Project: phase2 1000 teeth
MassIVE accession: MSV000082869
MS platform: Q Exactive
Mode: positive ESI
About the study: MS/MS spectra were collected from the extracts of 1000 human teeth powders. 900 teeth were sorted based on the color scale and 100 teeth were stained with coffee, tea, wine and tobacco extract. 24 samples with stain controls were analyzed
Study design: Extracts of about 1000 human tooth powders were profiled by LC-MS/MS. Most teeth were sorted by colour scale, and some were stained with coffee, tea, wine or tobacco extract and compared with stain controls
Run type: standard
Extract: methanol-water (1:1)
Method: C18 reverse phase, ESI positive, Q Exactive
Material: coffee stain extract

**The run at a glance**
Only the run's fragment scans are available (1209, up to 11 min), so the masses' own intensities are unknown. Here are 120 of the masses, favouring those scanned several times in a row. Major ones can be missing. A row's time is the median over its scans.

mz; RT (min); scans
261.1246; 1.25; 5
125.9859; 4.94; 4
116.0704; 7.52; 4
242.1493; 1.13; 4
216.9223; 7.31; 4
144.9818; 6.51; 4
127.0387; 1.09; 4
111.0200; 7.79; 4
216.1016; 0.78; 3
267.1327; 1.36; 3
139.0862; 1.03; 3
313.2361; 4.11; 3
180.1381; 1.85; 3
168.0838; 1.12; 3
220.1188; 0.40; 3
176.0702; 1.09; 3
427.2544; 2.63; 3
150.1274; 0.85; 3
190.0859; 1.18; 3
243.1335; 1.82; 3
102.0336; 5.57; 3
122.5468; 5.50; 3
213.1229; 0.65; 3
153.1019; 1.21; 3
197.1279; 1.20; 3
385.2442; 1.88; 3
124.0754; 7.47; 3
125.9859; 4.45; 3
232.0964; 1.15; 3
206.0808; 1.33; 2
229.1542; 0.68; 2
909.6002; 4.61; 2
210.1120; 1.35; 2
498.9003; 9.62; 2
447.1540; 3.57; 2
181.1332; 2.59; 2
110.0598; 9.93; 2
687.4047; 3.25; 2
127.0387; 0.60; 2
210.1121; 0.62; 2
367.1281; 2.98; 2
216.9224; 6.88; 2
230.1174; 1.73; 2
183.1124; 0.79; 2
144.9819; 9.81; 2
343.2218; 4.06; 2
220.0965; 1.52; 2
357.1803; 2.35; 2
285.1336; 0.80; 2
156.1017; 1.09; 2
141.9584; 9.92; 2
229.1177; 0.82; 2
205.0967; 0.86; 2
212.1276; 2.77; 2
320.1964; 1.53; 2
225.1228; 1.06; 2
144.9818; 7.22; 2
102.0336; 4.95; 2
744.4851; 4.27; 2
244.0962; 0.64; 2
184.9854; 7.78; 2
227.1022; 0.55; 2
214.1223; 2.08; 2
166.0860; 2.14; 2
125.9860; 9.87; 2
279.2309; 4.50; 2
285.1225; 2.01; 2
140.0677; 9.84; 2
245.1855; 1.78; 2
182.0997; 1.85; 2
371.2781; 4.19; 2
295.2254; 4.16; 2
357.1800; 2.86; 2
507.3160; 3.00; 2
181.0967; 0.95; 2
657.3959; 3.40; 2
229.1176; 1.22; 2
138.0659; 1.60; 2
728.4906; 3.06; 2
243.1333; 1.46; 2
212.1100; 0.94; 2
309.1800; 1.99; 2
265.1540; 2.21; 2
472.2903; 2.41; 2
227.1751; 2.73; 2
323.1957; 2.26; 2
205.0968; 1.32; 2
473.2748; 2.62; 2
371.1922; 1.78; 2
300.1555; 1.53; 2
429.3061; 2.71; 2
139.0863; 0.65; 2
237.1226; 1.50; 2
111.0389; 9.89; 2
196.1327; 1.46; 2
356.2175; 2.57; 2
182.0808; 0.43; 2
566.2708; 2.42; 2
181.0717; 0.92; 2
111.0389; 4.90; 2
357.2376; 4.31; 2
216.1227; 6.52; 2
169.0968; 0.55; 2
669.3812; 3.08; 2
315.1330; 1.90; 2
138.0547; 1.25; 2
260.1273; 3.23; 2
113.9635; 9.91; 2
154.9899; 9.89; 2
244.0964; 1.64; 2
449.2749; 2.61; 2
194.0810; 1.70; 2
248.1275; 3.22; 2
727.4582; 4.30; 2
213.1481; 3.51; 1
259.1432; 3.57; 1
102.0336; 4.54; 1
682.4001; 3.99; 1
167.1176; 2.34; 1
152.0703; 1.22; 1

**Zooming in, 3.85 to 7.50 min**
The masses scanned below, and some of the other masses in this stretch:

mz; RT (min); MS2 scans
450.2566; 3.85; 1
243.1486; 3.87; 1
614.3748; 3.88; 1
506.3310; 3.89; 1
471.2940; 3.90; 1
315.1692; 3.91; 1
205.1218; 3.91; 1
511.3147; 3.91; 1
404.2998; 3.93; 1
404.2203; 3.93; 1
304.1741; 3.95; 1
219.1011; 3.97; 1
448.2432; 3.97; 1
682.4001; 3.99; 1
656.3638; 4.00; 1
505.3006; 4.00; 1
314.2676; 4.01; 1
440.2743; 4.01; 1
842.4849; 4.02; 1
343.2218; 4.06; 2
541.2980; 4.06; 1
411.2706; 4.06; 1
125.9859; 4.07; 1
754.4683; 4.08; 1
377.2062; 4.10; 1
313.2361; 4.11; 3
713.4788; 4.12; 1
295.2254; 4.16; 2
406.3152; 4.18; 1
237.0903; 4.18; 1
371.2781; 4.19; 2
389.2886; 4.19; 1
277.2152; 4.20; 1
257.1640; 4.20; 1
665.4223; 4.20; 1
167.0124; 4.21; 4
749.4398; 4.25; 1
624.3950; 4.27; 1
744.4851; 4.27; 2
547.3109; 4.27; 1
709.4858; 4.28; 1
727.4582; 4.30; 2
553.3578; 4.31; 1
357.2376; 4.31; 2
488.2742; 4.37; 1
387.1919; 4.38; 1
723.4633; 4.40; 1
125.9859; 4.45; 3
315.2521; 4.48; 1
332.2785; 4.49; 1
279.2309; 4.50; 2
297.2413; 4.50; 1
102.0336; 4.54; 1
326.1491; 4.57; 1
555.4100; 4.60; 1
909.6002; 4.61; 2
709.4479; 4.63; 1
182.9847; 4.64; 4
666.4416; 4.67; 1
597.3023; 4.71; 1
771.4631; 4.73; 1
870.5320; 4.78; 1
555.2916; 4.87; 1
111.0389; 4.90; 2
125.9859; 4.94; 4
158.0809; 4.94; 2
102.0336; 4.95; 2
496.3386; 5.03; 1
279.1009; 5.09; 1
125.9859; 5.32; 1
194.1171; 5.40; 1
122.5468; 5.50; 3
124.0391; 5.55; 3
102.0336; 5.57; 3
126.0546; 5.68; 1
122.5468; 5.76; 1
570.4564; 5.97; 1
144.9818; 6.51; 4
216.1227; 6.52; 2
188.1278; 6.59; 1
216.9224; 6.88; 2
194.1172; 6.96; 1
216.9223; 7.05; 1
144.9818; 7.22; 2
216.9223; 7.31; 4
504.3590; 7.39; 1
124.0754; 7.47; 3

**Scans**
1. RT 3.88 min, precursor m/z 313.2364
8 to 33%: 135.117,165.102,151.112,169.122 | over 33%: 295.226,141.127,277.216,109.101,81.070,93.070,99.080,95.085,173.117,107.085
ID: Ion formula C18H33O4+; adduct and structure open.
Assigned peaks: 81.070: C6H9+; 93.070: C7H9+; 95.085: C7H11+; 99.080: C6H11O+; 107.085: C8H11+; 109.101: C8H13+; 135.117: C10H15+; 141.127: C9H17O+; 151.112: C10H15O+; 169.122: C10H17O2+; 173.117: C9H17O3+; 277.216: C18H29O2+ (loss of 2 H2O); 295.226: C18H31O3+ (loss of H2O)

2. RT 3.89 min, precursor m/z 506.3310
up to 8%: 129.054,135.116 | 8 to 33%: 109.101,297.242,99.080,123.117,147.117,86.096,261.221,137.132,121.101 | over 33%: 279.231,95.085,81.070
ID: Ion C25H48NO9+, likely [M+NH4]+ of C25H44O9; structure open.
Assigned peaks: 81.070: C6H9+; 95.085: C7H11+; 99.080: C6H11O+; 109.101: C8H13+; 121.101: C9H13+; 123.117: C9H15+; 129.054: C6H9O3+; 135.116: C10H15+; 137.132: C10H17+; 147.117: C11H15+; 261.221: C18H29O+; 279.231: C18H31O2+; 297.242: C18H33O3+

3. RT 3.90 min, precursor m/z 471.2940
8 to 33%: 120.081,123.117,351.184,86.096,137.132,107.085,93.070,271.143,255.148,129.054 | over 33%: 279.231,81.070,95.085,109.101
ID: Elutes with scan 2, and together they fit one molecule, C25H44O9, as [M+NH4]+ there and [M+H-H2O]+ here. Going by this scan only: Fragments with one fitting formula: 137.132 C10H17+, 129.054 C6H9O3+, 123.117 C9H15+, 120.081 C8H10N+, 109.101 C8H13+, 107.085 C8H11+, 95.085 C7H11+, 93.070 C7H9+, 86.096 C5H12N+, 81.070 C6H9+. Possible markers: 120.081 (phenylalanine immonium), 86.096 (leucine or isoleucine immonium).

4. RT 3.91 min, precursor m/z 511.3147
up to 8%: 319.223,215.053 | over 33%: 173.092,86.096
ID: Fragments with one fitting formula: 173.092 C7H13N2O3+, 86.096 C5H12N+. Possible markers: 86.096 (leucine or isoleucine immonium). Formula candidates: C30H43N2O5+ 0.30.

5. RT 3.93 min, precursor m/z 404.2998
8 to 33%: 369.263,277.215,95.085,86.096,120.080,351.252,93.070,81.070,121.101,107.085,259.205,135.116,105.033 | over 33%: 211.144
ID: Neutral losses: H2O + NH3 to 369.263. Fragments with one fitting formula: 135.116 C10H15+, 121.101 C9H13+, 120.080 C8H10N+, 107.085 C8H11+, 95.085 C7H11+, 93.070 C7H9+, 86.096 C5H12N+, 81.070 C6H9+. Possible markers: 120.080 (phenylalanine immonium), 86.096 (leucine or isoleucine immonium).

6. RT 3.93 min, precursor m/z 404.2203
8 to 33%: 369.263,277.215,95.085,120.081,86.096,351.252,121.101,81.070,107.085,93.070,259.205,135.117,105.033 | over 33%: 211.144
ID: Fragments with one fitting formula: 135.117 C10H15+, 121.101 C9H13+, 120.081 C8H10N+, 107.085 C8H11+, 95.085 C7H11+, 93.070 C7H9+, 86.096 C5H12N+, 81.070 C6H9+. Possible markers: 120.081 (phenylalanine immonium), 86.096 (leucine or isoleucine immonium). Formula candidates: C18H34N3O5S+ 0.10.

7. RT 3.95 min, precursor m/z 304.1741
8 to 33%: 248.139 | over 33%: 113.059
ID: Best ion formula, uncertain: C14H26NO6+. Class: Carboxylic acids and derivatives.
Assigned peaks: 113.059: C6H9O2+

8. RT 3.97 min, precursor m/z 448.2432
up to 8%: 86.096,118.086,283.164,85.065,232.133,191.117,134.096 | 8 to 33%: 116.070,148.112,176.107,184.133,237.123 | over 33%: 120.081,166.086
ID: Ion C23H34N3O6+, likely [M+H]+ of C23H33N3O6; structure open. Class: Carboxylic acids and derivatives.
Assigned peaks: 86.096: C5H12N+; 116.070: C5H10NO2+; 120.081: C8H10N+; 148.112: C10H14N+; 166.086: C9H12NO2+; 176.107: C11H14NO+; 184.133: C10H18NO2+; 237.123: C12H17N2O3+

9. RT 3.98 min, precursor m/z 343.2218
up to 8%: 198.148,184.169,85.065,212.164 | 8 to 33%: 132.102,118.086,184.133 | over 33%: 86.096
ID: Ion C17H31N2O5+, likely [M+H]+ of C17H30N2O5; structure open. Class: Carboxylic acids and derivatives.
Assigned peaks: 85.065: C5H9O+; 86.096: C5H12N+; 118.086: C5H12NO2+; 132.102: C6H14NO2+; 184.133: C10H18NO2+; 184.169: C11H22NO+; 198.148: C11H20NO2+
Structure candidates for C17H30N2O5 [M+H]+, most likely first: CC(C)CC(=O)C(=O)NC(CC(C)C)C(=O)NC(C(=O)O)C(C)C (in silico) (0.07); CCC(C)C(=O)C(=O)NC(CC(C)C)C(=O)NC(C(=O)O)C(C)C (in silico) (0.03); none of these (0.90)

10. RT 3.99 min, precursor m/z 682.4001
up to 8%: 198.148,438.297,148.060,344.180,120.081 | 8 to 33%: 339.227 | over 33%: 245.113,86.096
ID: Fragments with one fitting formula: 86.096 C5H12N+. Possible markers: 86.096 (leucine or isoleucine immonium).

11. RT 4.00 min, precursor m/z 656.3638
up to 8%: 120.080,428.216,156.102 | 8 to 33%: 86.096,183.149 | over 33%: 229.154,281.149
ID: Best ion formula, uncertain: C34H50N5O8+.
Assigned peaks: 86.096: C5H12N+; 120.080: C8H10N+; 156.102: C8H14NO2+; 183.149: C10H19N2O+; 229.154: C11H21N2O3+; 281.149: C14H21N2O4+; 428.216: C23H30N3O5+

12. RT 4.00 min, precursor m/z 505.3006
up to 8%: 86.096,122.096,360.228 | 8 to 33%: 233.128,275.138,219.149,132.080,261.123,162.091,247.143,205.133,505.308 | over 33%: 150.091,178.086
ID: Fragments with one fitting formula: 150.091 C9H12NO+, 132.080 C9H10N+, 122.096 C8H12N+, 86.096 C5H12N+. Formula candidates: C26H41N4O6+ 0.30.

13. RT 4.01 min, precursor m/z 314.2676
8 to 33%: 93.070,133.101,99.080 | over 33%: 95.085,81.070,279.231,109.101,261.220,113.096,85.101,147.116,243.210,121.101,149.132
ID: Ion C18H36NO3+, likely [M+NH4]+ of C18H32O3; structure open.
Assigned peaks: 81.070: C6H9+; 85.101: C6H13+; 93.070: C7H9+; 95.085: C7H11+; 99.080: C6H11O+; 109.101: C8H13+; 113.096: C7H13O+; 121.101: C9H13+; 133.101: C10H13+; 147.116: C11H15+; 149.132: C11H17+; 243.210: C18H27+; 261.220: C18H29O+ (loss of 2 H2O + NH3); 279.231: C18H31O2+ (loss of H2O + NH3)

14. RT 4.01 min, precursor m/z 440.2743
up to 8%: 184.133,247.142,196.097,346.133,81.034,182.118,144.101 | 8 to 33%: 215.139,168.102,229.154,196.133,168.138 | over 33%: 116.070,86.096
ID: Ion C22H38N3O6+, likely [M+H]+ of C22H37N3O6; structure open. Class: Carboxylic acids and derivatives.
Assigned peaks: 86.096: C5H12N+; 116.070: C5H10NO2+; 168.102: C9H14NO2+; 168.138: C10H18NO+; 184.133: C10H18NO2+; 196.133: C11H18NO2+; 215.139: C10H19N2O3+; 229.154: C11H21N2O3+

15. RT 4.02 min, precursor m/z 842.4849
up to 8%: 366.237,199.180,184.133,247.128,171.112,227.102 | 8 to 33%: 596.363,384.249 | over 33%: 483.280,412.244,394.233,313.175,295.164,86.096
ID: Best ion formula, uncertain: C39H68N7O13+.
Assigned peaks: 86.096: C5H12N+; 171.112: C8H15N2O2+; 184.133: C10H18NO2+; 199.180: C11H23N2O+; 227.102: C10H15N2O4+; 247.128: C10H19N2O5+; 295.164: C15H23N2O4+; 313.175: C15H25N2O5+; 366.237: C19H32N3O4+

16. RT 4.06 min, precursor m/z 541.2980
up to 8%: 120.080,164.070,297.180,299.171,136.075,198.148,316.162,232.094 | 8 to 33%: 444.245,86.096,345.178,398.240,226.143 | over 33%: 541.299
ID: Fragments with one fitting formula: 136.075 C8H10NO+, 120.080 C8H10N+, 86.096 C5H12N+. Possible markers: 136.075 (tyrosine immonium), 120.080 (phenylalanine immonium), 86.096 (leucine or isoleucine immonium).

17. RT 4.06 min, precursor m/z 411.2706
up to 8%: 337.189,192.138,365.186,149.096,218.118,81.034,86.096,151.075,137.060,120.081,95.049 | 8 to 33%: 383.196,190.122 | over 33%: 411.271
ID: Fragments with one fitting formula: 149.096 C10H13O+, 137.060 C8H9O2+, 120.081 C8H10N+, 95.049 C6H7O+, 86.096 C5H12N+, 81.034 C5H5O+.

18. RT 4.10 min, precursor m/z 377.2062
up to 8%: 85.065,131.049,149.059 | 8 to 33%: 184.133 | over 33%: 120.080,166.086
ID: Ion C20H29N2O5+, likely [M+H]+ of C20H28N2O5; structure open. Class: Carboxylic acids and derivatives.
Assigned peaks: 120.080: C8H10N+; 166.086: C9H12NO2+; 184.133: C10H18NO2+

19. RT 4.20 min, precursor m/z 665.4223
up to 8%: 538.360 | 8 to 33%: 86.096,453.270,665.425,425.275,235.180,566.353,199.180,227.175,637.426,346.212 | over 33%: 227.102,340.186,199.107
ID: Ion C33H57N6O8+, likely [M+H]+ of C33H56N6O8; structure open. Class: Carboxylic acids and derivatives.
Assigned peaks: 86.096: C5H12N+; 199.107: C9H15N2O3+; 199.180: C11H23N2O+; 227.102: C10H15N2O4+; 227.175: C12H23N2O2+; 235.180: C14H23N2O+; 340.186: C16H26N3O5+; 346.212: C19H28N3O3+; 425.275: C21H37N4O5+; 453.270: C22H37N4O6+; 566.353: C28H48N5O7+ (loss of C5H9NO); 637.426: C32H57N6O7+ (loss of CO); 665.425: C33H57N6O8+ precursor

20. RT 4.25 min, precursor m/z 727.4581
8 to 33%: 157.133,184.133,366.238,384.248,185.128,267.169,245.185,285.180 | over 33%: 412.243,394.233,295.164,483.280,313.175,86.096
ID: Fragments with one fitting formula: 157.133 C8H17N2O+, 86.096 C5H12N+. Possible markers: 86.096 (leucine or isoleucine immonium). Formula candidates: C35H63N6O10+ 0.12.

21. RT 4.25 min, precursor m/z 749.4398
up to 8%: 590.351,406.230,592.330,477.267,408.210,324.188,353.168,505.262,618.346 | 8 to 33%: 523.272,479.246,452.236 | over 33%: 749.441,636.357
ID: Formula candidates: C36H65N2O14+ 0.09.

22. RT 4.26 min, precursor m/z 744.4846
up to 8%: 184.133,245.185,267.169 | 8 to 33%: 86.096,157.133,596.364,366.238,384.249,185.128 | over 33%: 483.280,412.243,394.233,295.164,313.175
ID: Fragments with one fitting formula: 157.133 C8H17N2O+, 86.096 C5H12N+. Possible markers: 86.096 (leucine or isoleucine immonium). Formula candidates: C35H66N7O10+ 0.10.

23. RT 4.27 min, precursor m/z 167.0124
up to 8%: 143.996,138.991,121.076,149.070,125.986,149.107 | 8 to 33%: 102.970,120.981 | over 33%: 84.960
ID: Reads as inorganic or metal-containing ion.

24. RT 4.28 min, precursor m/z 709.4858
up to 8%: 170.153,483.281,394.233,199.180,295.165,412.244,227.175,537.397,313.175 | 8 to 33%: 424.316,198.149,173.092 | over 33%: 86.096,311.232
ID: Fragments with one fitting formula: 173.092 C7H13N2O3+, 170.153 C10H20NO+, 86.096 C5H12N+. Possible markers: 86.096 (leucine or isoleucine immonium).

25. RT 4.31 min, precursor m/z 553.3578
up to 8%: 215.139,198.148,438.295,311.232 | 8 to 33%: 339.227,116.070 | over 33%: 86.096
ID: Ion C28H49N4O7+, likely [M+H]+ of C28H48N4O7; structure open. Class: Carboxylic acids and derivatives.
Assigned peaks: 86.096: C5H12N+; 116.070: C5H10NO2+; 198.148: C11H20NO2+; 215.139: C10H19N2O3+; 339.227: C18H31N2O4+

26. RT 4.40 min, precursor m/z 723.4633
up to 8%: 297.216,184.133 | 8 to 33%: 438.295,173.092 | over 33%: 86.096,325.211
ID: Fragments with one fitting formula: 173.092 C7H13N2O3+, 86.096 C5H12N+. Possible markers: 86.096 (leucine or isoleucine immonium). Formula candidates: C36H63N6O9+ 0.19.

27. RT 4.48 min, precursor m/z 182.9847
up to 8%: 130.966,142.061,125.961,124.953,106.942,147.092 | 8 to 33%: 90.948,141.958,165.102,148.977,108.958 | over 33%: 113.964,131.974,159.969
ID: Reads as iron adduct ion (FeC5H7N2O2+).

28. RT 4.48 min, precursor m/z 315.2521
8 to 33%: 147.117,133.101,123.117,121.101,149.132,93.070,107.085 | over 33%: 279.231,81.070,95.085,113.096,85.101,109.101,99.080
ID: Ion C18H35O4+, likely [M+H]+ of C18H34O4; structure open. Class: Fatty Acyls.
Assigned peaks: 81.070: C6H9+; 85.101: C6H13+; 93.070: C7H9+; 95.085: C7H11+; 99.080: C6H11O+; 107.085: C8H11+; 109.101: C8H13+; 113.096: C7H13O+; 121.101: C9H13+; 123.117: C9H15+; 133.101: C10H13+; 147.117: C11H15+; 149.132: C11H17+; 279.231: C18H31O2+ (loss of 2 H2O)

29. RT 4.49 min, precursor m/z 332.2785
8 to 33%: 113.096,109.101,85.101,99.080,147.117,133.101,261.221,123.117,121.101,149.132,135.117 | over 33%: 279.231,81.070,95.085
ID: Comes out with scan 28, and the two masses fit one molecule, C18H34O4, as [M+H]+ there and [M+NH4]+ here. So this ion is probably C18H38NO4+.
Assigned peaks: 81.070: C6H9+; 85.101: C6H13+; 95.085: C7H11+; 99.080: C6H11O+; 109.101: C8H13+; 113.096: C7H13O+; 121.101: C9H13+; 123.117: C9H15+; 133.101: C10H13+; 135.117: C10H15+; 147.117: C11H15+; 149.132: C11H17+; 261.221: C18H29O+; 279.231: C18H31O2+ (loss of 2 H2O + NH3)

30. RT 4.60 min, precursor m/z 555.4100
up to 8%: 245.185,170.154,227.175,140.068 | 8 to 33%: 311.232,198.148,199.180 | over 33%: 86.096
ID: Ion C29H55N4O6+, likely [M+H]+ of C29H54N4O6; structure open. Class: Carboxylic acids and derivatives.
Assigned peaks: 86.096: C5H12N+; 170.154: C10H20NO+; 198.148: C11H20NO2+; 199.180: C11H23N2O+; 227.175: C12H23N2O2+; 245.185: C12H25N2O3+; 311.232: C17H31N2O3+

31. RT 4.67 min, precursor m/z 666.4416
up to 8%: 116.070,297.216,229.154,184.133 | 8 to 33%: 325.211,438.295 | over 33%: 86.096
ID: Ion C34H60N5O8+, likely [M+H]+ of C34H59N5O8; structure open.
Assigned peaks: 86.096: C5H12N+; 116.070: C5H10NO2+; 325.211: C17H29N2O4+; 438.295: C23H40N3O5+

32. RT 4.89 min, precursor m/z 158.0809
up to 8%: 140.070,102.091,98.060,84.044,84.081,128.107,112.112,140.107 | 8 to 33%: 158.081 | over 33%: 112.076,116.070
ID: N-acetylproline, CC(=O)N1CCCC1C(=O)O; C7H11NO3, [M+H]+. No standard was run. Class: Carboxylic acids and derivatives.
Assigned peaks: 84.044: C4H6NO+ (loss of C3H6O2); 98.060: C5H8NO+ (loss of C2H4O2); 102.091: C5H12NO+ (loss of C2O2); 112.076: C6H10NO+ (loss of CH2O2); 116.070: C5H10NO2+ (loss of C2H2O); 140.070: C7H10NO2+ (loss of H2O); 158.081: C7H12NO3+ precursor
Structure candidates for C7H11NO3 [M+H]+, most likely first: N-acetylproline, CC(=O)N1CCCC1C(=O)O (0.91); none of these (0.09)

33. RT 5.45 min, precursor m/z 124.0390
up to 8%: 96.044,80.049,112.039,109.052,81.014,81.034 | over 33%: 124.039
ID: Ion formula C6H6NO2+; adduct and structure open. Class: Pyridines and derivatives.
Assigned peaks: 80.049: C5H6N+ (loss of CO2); 81.034: C5H5O+ (loss of HNCO); 96.044: C5H6NO+ (loss of CO); 124.039: C6H6NO2+ precursor

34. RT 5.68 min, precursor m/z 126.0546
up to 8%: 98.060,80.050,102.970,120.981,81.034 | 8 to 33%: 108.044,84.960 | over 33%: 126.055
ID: Ion C6H8NO2+, likely [M+H]+ of C6H7NO2; structure open. Class: Phenols.
Assigned peaks: 80.050: C5H6N+ (loss of CH2O2); 98.060: C5H8NO+ (loss of CO); 108.044: C6H6NO+ (loss of H2O); 126.055: C6H8NO2+ precursor
Structure candidates for C6H7NO2 [M+H]+, most likely first: 4-aminobenzene-1,3-diol, Nc1ccc(O)cc1O (0.07); 4-Aminocatechol, Nc1ccc(O)c(O)c1 (0.07); 3-aminobenzene-1,2-diol, Nc1cccc(O)c1O (0.07); 2-aminobenzene-1,3-diol, Nc1c(O)cccc1O (0.05); aminohydroquinone, Nc1cc(O)ccc1O (0.04); none of these (0.70)

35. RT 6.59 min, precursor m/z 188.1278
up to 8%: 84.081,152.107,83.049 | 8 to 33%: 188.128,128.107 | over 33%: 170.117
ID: Ion formula C9H18NO3+; adduct and structure open.
Assigned peaks: 84.081: C5H10N+; 128.107: C7H14NO+ (loss of C2H4O2); 170.117: C9H16NO2+ (loss of H2O); 188.128: C9H18NO3+ precursor
Structure candidates for C9H17NO3 [M+H]+, most likely first: Hyacinthacine A4, CC1CCC2C(O)C(O)C(CO)N12 (0.32); none of these (0.68)

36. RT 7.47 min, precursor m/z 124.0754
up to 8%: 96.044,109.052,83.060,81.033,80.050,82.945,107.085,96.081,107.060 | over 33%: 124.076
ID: Ion C7H10NO+, likely [M+H]+ of C7H9NO; structure open.
Assigned peaks: 80.050: C5H6N+ (loss of C2H4O); 81.033: C5H5O+ (loss of C2H5N); 96.044: C5H6NO+ (loss of C2H4); 96.081: C6H10N+ (loss of CO); 109.052: C6H7NO+•; 124.076: C7H10NO+ precursor

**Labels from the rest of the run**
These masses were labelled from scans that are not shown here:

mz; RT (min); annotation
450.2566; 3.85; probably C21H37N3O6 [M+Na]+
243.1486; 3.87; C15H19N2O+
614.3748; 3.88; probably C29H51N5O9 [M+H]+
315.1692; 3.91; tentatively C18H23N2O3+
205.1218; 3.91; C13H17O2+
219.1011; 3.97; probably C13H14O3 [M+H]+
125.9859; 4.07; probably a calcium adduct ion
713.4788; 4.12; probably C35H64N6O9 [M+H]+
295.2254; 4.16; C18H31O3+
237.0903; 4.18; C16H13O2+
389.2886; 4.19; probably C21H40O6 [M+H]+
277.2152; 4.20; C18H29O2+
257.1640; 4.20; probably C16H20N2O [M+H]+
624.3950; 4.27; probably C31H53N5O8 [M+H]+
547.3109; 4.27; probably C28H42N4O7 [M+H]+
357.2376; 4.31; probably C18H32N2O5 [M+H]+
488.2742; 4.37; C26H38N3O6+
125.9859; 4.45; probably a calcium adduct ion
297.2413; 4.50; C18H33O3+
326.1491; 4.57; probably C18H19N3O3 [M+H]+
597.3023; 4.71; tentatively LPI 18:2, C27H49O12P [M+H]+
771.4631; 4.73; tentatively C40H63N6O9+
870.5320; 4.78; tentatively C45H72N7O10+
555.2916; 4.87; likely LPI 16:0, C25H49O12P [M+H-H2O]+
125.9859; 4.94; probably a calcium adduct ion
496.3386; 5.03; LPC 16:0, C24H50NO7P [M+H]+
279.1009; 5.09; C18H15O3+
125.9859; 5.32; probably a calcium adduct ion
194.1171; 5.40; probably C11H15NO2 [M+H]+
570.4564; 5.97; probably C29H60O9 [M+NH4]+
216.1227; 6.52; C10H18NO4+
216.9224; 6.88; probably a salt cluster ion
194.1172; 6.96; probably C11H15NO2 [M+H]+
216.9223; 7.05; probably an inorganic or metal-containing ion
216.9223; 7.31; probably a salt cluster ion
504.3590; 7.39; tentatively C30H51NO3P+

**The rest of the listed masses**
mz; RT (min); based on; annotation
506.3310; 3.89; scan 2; probably C25H44O9 [M+NH4]+
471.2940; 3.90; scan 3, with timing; probably [M+H-H2O]+ of the molecule that gives 506.3310 (C25H44O9)
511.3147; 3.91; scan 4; no label
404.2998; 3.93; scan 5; no label
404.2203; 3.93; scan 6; no label
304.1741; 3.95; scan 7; tentatively C14H26NO6+
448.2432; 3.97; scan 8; probably C23H33N3O6 [M+H]+
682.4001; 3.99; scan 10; no label
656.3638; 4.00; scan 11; tentatively C34H50N5O8+
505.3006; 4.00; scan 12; no label
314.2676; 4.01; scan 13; probably C18H32O3 [M+NH4]+
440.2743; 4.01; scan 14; probably C22H37N3O6 [M+H]+
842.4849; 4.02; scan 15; tentatively C39H68N7O13+
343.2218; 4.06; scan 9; probably C17H30N2O5 [M+H]+
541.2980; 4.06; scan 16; no label
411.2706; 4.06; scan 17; no label
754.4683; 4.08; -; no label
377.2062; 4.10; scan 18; probably C20H28N2O5 [M+H]+
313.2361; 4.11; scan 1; C18H33O4+
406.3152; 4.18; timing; probably [M+NH4]+ of the molecule that gives 389.2886 (C21H40O6)
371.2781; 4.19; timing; probably [M+H-H2O]+ of the molecule that gives 389.2886 (C21H40O6)
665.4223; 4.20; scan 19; probably C33H56N6O8 [M+H]+
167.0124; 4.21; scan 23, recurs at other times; probably an inorganic or metal-containing ion (perhaps background, or a peak's tail)
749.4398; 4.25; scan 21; no label
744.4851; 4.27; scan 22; no label
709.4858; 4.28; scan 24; no label
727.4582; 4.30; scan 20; no label
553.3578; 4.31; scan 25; probably C28H48N4O7 [M+H]+
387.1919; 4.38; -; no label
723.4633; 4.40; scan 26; no label
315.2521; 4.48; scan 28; probably C18H34O4 [M+H]+
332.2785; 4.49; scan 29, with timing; probably [M+NH4]+ of the molecule that gives 315.2521 (C18H34O4)
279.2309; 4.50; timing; probably [M+H-2H2O]+ of the molecule that gives 315.2521 (C18H34O4)
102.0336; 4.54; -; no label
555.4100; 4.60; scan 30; probably C29H54N4O6 [M+H]+
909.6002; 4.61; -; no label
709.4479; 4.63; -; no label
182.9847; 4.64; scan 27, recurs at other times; probably an iron adduct ion (perhaps background, or a peak's tail)
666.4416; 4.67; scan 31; probably C34H59N5O8 [M+H]+
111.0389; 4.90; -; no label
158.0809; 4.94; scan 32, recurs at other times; N-acetylproline, C7H11NO3 [M+H]+ (perhaps background, or a peak's tail)
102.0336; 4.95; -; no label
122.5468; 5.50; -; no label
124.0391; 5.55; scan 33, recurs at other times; C6H6NO2+ (perhaps background, or a peak's tail)
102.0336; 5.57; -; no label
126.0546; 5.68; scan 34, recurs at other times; probably C6H7NO2 [M+H]+ (perhaps background, or a peak's tail)
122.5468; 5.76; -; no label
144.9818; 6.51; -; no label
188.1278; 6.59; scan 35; C9H18NO3+
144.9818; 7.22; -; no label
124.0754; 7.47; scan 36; probably C7H9NO [M+H]+

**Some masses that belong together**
- At 3.89 min, 2 masses probably come from one molecule, C25H44O9: 506.3310 [M+NH4]+ and 471.2940 [M+H-H2O]+.
- At 4.19 min, 3 masses probably come from one molecule, C21H40O6: 389.2886 [M+H]+, 406.3152 [M+NH4]+ and 371.2781 [M+H-H2O]+.
- At 4.48 min, 3 masses probably come from one molecule, C18H34O4: 315.2521 [M+H]+, 332.2785 [M+NH4]+ and 279.2309 [M+H-2H2O]+.